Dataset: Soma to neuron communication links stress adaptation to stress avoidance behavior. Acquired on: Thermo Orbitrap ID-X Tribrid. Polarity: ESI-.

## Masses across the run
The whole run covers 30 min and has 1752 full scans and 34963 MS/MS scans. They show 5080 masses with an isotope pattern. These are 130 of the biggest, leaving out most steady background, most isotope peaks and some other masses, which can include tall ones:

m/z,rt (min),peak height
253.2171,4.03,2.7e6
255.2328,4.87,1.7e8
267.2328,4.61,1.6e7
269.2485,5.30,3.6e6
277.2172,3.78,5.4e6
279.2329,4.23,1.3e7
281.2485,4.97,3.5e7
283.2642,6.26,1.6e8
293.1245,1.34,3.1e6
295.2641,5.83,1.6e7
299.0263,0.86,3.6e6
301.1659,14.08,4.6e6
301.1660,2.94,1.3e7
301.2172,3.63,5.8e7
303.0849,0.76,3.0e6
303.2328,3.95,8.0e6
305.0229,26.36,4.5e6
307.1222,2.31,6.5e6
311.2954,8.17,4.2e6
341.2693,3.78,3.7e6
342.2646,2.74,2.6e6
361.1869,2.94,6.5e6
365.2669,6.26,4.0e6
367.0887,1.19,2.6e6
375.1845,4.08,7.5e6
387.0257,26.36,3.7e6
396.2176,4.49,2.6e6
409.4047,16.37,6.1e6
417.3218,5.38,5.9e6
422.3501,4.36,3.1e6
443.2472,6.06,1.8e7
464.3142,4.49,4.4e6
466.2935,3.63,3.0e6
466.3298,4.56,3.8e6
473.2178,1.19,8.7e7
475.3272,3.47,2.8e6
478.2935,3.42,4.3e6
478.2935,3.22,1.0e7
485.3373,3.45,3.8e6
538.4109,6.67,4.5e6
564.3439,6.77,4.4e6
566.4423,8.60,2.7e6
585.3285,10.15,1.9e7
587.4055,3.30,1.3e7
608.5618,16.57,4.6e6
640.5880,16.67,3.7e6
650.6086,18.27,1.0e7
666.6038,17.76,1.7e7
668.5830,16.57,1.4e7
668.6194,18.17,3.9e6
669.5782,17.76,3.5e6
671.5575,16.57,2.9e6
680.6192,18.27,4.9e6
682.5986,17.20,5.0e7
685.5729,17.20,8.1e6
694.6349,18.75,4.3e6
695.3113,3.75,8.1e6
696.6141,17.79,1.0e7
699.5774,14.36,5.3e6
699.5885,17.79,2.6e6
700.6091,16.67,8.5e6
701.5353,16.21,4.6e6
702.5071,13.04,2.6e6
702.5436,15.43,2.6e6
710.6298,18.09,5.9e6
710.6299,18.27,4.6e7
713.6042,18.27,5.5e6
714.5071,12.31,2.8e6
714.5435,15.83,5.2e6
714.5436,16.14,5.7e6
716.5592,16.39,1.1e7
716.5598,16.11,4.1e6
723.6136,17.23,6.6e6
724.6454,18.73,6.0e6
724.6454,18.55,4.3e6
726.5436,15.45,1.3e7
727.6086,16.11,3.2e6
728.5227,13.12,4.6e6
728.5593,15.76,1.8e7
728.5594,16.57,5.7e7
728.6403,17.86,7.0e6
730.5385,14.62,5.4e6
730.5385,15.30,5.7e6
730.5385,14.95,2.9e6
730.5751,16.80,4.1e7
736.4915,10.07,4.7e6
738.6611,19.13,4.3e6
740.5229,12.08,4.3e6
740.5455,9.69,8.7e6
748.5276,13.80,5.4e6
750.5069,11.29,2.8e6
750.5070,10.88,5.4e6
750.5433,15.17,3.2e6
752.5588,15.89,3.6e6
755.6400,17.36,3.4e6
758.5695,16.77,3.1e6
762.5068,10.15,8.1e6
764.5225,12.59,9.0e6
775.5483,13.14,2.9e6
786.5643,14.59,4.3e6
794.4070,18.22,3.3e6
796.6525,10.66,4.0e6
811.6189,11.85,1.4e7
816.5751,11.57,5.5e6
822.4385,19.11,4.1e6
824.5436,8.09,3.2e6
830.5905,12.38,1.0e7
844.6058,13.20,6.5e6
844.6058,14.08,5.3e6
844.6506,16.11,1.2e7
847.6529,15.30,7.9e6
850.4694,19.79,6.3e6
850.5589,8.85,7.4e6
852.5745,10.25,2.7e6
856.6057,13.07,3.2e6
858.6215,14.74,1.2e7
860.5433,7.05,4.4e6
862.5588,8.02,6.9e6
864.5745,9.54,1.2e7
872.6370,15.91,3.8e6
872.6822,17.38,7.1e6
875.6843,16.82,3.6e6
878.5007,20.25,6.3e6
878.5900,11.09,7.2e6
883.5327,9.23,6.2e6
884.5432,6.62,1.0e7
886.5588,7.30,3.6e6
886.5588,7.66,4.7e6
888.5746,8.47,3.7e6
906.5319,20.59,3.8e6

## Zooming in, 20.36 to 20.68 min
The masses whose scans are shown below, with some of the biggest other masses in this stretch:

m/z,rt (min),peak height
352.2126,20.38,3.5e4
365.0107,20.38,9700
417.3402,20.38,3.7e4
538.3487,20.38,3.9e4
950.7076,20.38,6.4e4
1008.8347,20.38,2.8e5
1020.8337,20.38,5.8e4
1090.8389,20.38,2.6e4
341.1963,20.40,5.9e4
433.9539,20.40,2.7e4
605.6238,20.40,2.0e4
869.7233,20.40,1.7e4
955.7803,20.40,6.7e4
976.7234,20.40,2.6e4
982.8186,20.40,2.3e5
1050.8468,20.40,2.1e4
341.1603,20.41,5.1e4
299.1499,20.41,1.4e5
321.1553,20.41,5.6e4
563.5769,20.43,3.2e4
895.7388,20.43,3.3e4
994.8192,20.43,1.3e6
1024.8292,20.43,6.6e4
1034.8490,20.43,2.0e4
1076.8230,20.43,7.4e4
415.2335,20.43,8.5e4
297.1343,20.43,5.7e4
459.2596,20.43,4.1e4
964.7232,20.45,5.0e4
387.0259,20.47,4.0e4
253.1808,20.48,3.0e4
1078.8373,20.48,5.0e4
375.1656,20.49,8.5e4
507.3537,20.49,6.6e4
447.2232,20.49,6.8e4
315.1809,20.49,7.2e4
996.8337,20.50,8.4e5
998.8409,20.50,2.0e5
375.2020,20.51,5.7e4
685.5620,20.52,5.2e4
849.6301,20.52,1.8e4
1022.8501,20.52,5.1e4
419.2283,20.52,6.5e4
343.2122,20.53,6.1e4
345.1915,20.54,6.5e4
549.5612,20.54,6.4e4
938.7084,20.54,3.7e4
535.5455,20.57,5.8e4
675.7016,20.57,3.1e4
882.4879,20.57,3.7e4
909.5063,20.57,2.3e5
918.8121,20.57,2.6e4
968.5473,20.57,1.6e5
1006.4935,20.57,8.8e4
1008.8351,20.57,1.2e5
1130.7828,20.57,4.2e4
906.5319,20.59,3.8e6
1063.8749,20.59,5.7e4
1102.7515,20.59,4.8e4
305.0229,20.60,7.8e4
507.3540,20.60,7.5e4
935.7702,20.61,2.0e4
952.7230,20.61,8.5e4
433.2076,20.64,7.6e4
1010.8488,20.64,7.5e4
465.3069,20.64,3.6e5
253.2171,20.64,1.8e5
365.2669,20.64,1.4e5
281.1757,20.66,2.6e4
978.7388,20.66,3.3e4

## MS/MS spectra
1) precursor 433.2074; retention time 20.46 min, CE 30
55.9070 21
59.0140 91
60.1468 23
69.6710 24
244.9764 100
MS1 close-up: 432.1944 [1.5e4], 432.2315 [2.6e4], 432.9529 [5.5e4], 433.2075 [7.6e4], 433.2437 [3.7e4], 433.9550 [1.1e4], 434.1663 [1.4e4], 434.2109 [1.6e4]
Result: Ion formula probably C20H33O10-. Some main peaks are unassigned, so the spectrum may be mixed. The spectrum may be mixed.

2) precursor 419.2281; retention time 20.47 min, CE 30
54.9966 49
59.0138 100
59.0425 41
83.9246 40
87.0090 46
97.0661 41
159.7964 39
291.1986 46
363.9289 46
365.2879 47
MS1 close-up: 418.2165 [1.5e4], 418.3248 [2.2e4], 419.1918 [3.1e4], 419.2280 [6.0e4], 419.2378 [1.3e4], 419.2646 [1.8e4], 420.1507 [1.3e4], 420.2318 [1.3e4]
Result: Ion formula probably C20H35O9-. Some main peaks are unassigned, so the spectrum may be mixed. The spectrum may be mixed.

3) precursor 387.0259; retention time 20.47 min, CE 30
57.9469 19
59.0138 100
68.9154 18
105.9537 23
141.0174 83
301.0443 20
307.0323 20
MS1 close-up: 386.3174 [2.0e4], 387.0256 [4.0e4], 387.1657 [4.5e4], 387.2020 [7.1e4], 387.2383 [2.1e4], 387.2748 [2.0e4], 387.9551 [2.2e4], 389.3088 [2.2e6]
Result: Probably not a sample metabolite as such: salt cluster ion, C10H15O10Na4-. A better scan would help confirm this. The spectrum may be mixed.

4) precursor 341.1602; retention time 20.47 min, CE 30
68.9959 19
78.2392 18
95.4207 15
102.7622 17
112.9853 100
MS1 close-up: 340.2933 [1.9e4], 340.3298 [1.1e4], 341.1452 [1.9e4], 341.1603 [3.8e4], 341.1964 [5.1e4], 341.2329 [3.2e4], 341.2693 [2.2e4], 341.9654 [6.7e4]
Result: Ion formula probably C17H25O7-. This ion alone may not settle the call. Some main peaks are unassigned, so the spectrum may be mixed. The spectrum may be mixed.

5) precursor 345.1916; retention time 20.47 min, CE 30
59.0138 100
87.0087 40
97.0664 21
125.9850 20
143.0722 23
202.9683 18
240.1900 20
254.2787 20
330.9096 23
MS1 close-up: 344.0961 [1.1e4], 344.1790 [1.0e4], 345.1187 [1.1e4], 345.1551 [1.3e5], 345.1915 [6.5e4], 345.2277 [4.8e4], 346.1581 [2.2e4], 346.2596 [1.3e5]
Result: Composition C17H29O7-; not identified further. A better scan would help confirm this. The spectrum may be mixed.
Peak assignments:
59.0138 C2H3O2-
87.0087 C3H3O3-
97.0664 C6H9O-
143.0722 C7H11O3-

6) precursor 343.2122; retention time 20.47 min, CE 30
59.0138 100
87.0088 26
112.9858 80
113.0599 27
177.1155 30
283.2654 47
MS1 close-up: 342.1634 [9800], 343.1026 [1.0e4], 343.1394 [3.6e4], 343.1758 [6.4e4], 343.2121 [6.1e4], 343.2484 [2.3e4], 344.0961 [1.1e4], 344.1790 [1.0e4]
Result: Ion formula probably C18H31O6-. A better scan would help confirm this. Some main peaks are unassigned, so the spectrum may be mixed. The spectrum may be mixed.

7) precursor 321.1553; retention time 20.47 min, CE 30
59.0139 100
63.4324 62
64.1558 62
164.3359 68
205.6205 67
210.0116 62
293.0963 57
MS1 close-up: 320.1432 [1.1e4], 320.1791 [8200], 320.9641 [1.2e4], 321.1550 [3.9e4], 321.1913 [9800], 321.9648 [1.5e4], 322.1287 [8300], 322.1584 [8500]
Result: Ion formula probably C14H25O8-. A better scan would help confirm this. Some main peaks are unassigned, so the spectrum may be mixed.

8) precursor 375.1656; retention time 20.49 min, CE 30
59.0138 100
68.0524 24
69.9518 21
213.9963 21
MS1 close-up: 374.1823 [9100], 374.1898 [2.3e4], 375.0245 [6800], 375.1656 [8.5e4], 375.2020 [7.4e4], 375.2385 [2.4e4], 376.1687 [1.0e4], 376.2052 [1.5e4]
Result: Ion formula probably C17H27O9-. The spectrum may be mixed.
Peak assignments:
59.0138 C2H3O2-

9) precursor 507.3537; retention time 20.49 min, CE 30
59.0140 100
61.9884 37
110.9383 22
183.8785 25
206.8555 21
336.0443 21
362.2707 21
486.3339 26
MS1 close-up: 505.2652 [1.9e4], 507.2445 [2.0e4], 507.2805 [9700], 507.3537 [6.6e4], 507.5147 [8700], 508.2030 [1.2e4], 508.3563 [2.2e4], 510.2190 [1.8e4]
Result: Tentative formulas, best first: C27H47N4O5- 0.08.

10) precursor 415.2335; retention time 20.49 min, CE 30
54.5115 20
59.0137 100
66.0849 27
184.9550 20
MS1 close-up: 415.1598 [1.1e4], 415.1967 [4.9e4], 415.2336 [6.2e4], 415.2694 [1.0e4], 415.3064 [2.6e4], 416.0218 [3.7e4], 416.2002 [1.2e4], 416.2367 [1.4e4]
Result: Ion formula probably C21H35O8-. The spectrum may be mixed.
Peak assignments:
59.0137 C2H3O2-

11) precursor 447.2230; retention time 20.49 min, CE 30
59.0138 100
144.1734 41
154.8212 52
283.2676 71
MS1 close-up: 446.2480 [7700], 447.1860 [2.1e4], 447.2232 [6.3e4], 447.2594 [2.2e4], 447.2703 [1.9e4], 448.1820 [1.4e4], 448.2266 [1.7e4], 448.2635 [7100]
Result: Ion formula probably C21H35O10-. A better scan would help confirm this. Some main peaks are unassigned, so the spectrum may be mixed.

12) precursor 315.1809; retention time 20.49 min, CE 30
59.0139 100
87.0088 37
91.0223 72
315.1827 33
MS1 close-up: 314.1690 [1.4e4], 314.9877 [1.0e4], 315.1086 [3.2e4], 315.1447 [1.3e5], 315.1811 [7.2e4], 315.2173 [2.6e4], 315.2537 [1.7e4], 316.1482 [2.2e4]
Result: Ion formula probably C16H27O6-. A better scan would help confirm this. The spectrum may be mixed.
Peak assignments:
59.0139 C2H3O2-
87.0088 C3H3O3-
315.1827 C16H27O6- precursor

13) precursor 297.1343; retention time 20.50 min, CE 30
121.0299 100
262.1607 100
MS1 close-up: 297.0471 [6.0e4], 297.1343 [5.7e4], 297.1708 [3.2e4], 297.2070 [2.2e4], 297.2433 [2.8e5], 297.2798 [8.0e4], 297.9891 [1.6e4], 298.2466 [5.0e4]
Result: Ion formula probably C15H21O6-. A better scan would help confirm this. The spectrum may be mixed.

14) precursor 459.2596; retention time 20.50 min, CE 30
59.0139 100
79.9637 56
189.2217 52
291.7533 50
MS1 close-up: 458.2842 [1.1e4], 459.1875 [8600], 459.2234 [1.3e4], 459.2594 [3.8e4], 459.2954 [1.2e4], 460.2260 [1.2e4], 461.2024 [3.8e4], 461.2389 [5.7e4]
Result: Ion formula probably C23H39O9-. This ion alone may not settle the call.

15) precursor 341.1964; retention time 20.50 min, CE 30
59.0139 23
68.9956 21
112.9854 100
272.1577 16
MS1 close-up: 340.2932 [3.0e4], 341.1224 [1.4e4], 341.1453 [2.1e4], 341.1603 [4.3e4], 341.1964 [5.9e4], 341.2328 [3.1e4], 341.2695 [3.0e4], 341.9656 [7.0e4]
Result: Ion formula probably C18H29O6-. A better scan would help confirm this. Some main peaks are unassigned, so the spectrum may be mixed. The spectrum may be mixed.

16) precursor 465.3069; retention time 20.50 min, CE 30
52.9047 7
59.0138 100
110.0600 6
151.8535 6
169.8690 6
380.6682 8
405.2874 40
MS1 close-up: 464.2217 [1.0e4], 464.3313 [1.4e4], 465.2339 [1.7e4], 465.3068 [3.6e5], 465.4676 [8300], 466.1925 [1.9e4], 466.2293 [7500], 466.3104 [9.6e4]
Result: Tentative formulas, best first: C24H41N4O5- 0.11. Mass differences fit C2H4O2 to 405.2874.

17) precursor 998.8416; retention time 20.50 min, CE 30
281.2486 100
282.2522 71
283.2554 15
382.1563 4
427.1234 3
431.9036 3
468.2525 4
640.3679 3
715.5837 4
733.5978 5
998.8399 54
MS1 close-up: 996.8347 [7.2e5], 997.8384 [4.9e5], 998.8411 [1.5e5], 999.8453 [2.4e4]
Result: [M-H]- of C59H116NO8P; a weak lead is CCCCCCC=CCCCCCCCCCC(=O)OC(COCCCCCCCCCCCCCCCCCCCCCC)COP(=O)(O)OCCNC(=O)CCCCCCCCCCCCC or something close to it. Class: Glycerophospholipids. The selected precursor is its M+2 isotope peak.

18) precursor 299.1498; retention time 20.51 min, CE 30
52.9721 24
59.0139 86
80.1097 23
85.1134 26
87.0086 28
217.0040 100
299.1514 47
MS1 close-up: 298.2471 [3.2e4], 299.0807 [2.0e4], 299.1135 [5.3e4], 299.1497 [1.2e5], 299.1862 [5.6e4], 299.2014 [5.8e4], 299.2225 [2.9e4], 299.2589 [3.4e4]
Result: Ion formula probably C15H23O6-. A better scan would help confirm this. The spectrum may be mixed.

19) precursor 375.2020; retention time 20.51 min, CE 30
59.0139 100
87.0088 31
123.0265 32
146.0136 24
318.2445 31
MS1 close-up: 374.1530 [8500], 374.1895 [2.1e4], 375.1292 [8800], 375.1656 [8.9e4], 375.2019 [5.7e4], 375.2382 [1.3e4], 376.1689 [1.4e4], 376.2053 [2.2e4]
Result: Ion formula probably C18H31O8-. The spectrum may be mixed.
Peak assignments:
59.0139 C2H3O2-
87.0088 C3H3O3-

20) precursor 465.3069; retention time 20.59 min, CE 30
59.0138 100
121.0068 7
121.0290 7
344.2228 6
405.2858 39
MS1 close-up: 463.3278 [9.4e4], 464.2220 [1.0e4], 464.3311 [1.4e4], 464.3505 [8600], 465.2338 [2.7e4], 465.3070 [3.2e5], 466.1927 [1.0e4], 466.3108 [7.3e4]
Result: Tentative formulas, best first: C23H45O9- 0.20. Mass differences fit C2H4O2 to 405.2858.

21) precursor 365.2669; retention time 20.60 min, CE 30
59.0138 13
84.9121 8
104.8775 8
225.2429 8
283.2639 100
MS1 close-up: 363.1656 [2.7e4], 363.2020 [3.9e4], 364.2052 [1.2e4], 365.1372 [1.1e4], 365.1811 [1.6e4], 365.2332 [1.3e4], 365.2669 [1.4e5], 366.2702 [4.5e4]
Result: Ion formula probably C20H38NaO4-. This ion alone may not settle the call.
Peak assignments:
59.0138 C2H3O2-
283.2639 C18H35O2- (loss of C2H3NaO2)

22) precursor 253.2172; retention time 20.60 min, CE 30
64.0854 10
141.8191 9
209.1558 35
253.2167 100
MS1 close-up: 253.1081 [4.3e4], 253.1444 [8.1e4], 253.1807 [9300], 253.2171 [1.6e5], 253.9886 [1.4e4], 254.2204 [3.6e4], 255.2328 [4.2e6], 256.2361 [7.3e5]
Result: Ion formula probably C16H29O2-. A better scan would help confirm this.

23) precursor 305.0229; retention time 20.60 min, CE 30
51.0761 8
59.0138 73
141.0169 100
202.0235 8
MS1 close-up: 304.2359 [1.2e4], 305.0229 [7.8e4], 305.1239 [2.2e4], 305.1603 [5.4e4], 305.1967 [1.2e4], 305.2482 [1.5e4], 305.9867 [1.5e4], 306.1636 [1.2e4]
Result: Probably not a sample metabolite as such: salt cluster ion, C8H12O8Na3-. The spectrum may be mixed.

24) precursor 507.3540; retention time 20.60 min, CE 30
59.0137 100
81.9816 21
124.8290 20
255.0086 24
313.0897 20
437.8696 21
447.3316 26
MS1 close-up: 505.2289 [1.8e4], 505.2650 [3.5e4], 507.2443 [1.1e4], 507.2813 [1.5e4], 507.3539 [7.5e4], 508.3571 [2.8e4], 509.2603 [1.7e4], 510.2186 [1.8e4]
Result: Tentative formulas, best first: C26H51O9- 0.41.

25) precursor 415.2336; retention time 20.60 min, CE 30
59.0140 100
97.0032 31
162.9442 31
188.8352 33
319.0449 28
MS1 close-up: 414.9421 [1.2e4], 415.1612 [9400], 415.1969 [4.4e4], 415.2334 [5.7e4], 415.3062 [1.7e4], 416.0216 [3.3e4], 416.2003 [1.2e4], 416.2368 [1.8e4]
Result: Ion formula probably C21H35O8-. A better scan would help confirm this. Some main peaks are unassigned, so the spectrum may be mixed. The spectrum may be mixed.

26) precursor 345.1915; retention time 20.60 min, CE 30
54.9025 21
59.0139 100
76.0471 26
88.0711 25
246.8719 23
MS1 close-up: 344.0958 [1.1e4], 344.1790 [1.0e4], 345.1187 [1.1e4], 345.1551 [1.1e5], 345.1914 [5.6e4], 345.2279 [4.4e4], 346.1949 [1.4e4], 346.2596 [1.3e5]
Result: Ion formula probably C17H29O7-. The spectrum may be mixed.
Peak assignments:
59.0139 C2H3O2-

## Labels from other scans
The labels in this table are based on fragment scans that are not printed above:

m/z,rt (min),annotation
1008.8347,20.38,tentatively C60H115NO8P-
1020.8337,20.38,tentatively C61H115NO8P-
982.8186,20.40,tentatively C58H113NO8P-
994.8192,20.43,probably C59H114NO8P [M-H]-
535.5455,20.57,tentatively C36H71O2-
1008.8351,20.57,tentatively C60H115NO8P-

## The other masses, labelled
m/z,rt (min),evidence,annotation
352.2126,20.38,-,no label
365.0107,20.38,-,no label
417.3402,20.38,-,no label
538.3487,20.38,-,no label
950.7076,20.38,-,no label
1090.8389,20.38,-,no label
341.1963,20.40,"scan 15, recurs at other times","tentatively C18H29O6- (the spectrum may be mixed) (perhaps background, or a peak's tail)"
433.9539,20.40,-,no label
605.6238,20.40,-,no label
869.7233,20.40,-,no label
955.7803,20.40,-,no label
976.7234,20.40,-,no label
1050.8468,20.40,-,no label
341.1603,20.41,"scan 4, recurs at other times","tentatively C17H25O7- (the spectrum may be mixed) (perhaps background, or a peak's tail)"
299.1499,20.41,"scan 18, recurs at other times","tentatively C15H23O6- (the spectrum may be mixed) (perhaps background, or a peak's tail)"
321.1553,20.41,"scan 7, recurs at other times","tentatively C14H25O8- (the spectrum may be mixed) (perhaps background, or a peak's tail)"
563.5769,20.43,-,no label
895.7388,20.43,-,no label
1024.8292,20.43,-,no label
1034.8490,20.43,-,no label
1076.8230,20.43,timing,probably [M-H+CH3COONa]- of the molecule that gives 994.8192 (C59H114NO8P)
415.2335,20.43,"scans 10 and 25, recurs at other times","tentatively C21H35O8- (the spectrum may be mixed) (perhaps background, or a peak's tail)"
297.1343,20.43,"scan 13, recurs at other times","tentatively C15H21O6- (the spectrum may be mixed) (perhaps background, or a peak's tail)"
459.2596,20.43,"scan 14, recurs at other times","tentatively C23H39O9- (perhaps background, or a peak's tail)"
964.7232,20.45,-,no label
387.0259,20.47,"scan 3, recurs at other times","probably a salt cluster ion (perhaps background, or a peak's tail)"
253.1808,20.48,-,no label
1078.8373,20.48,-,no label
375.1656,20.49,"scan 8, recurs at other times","tentatively C17H27O9- (the spectrum may be mixed) (perhaps background, or a peak's tail)"
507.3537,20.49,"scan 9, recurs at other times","no label (perhaps background, or a peak's tail)"
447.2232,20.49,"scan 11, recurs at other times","tentatively C21H35O10- (the spectrum may be mixed) (perhaps background, or a peak's tail)"
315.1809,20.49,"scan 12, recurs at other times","tentatively C16H27O6- (the spectrum may be mixed) (perhaps background, or a peak's tail)"
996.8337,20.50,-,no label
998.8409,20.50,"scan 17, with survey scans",probably an isotope peak of 996.8337
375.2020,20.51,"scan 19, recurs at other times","tentatively C18H31O8- (the spectrum may be mixed) (perhaps background, or a peak's tail)"
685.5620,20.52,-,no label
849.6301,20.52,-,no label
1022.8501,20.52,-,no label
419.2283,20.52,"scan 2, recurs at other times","tentatively C20H35O9- (the spectrum may be mixed) (perhaps background, or a peak's tail)"
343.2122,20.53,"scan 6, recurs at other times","tentatively C18H31O6- (the spectrum may be mixed) (perhaps background, or a peak's tail)"
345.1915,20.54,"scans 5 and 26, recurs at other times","probably C17H29O7- (the spectrum may be mixed) (perhaps background, or a peak's tail)"
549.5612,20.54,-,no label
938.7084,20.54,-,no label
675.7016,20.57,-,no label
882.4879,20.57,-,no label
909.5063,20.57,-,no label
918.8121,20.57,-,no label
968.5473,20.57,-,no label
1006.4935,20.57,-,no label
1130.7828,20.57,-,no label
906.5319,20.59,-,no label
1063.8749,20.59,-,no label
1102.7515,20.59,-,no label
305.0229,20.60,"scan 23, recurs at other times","probably a salt cluster ion (perhaps background, or a peak's tail)"
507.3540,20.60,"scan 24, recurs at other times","no label (perhaps background, or a peak's tail)"
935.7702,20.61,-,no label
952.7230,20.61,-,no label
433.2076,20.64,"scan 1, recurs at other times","tentatively C20H33O10- (the spectrum may be mixed) (perhaps background, or a peak's tail)"
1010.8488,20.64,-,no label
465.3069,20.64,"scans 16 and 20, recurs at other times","no label (perhaps background, or a peak's tail)"
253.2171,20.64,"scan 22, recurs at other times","tentatively C16H29O2- (perhaps background, or a peak's tail)"
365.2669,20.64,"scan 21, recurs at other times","tentatively C20H38NaO4- (perhaps background, or a peak's tail)"
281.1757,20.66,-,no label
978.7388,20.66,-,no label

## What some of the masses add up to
- At 20.43 min, 2 masses probably come from one molecule, C59H114NO8P: 994.8192 [M-H]- and 1076.8230 [M-H+CH3COONa]-.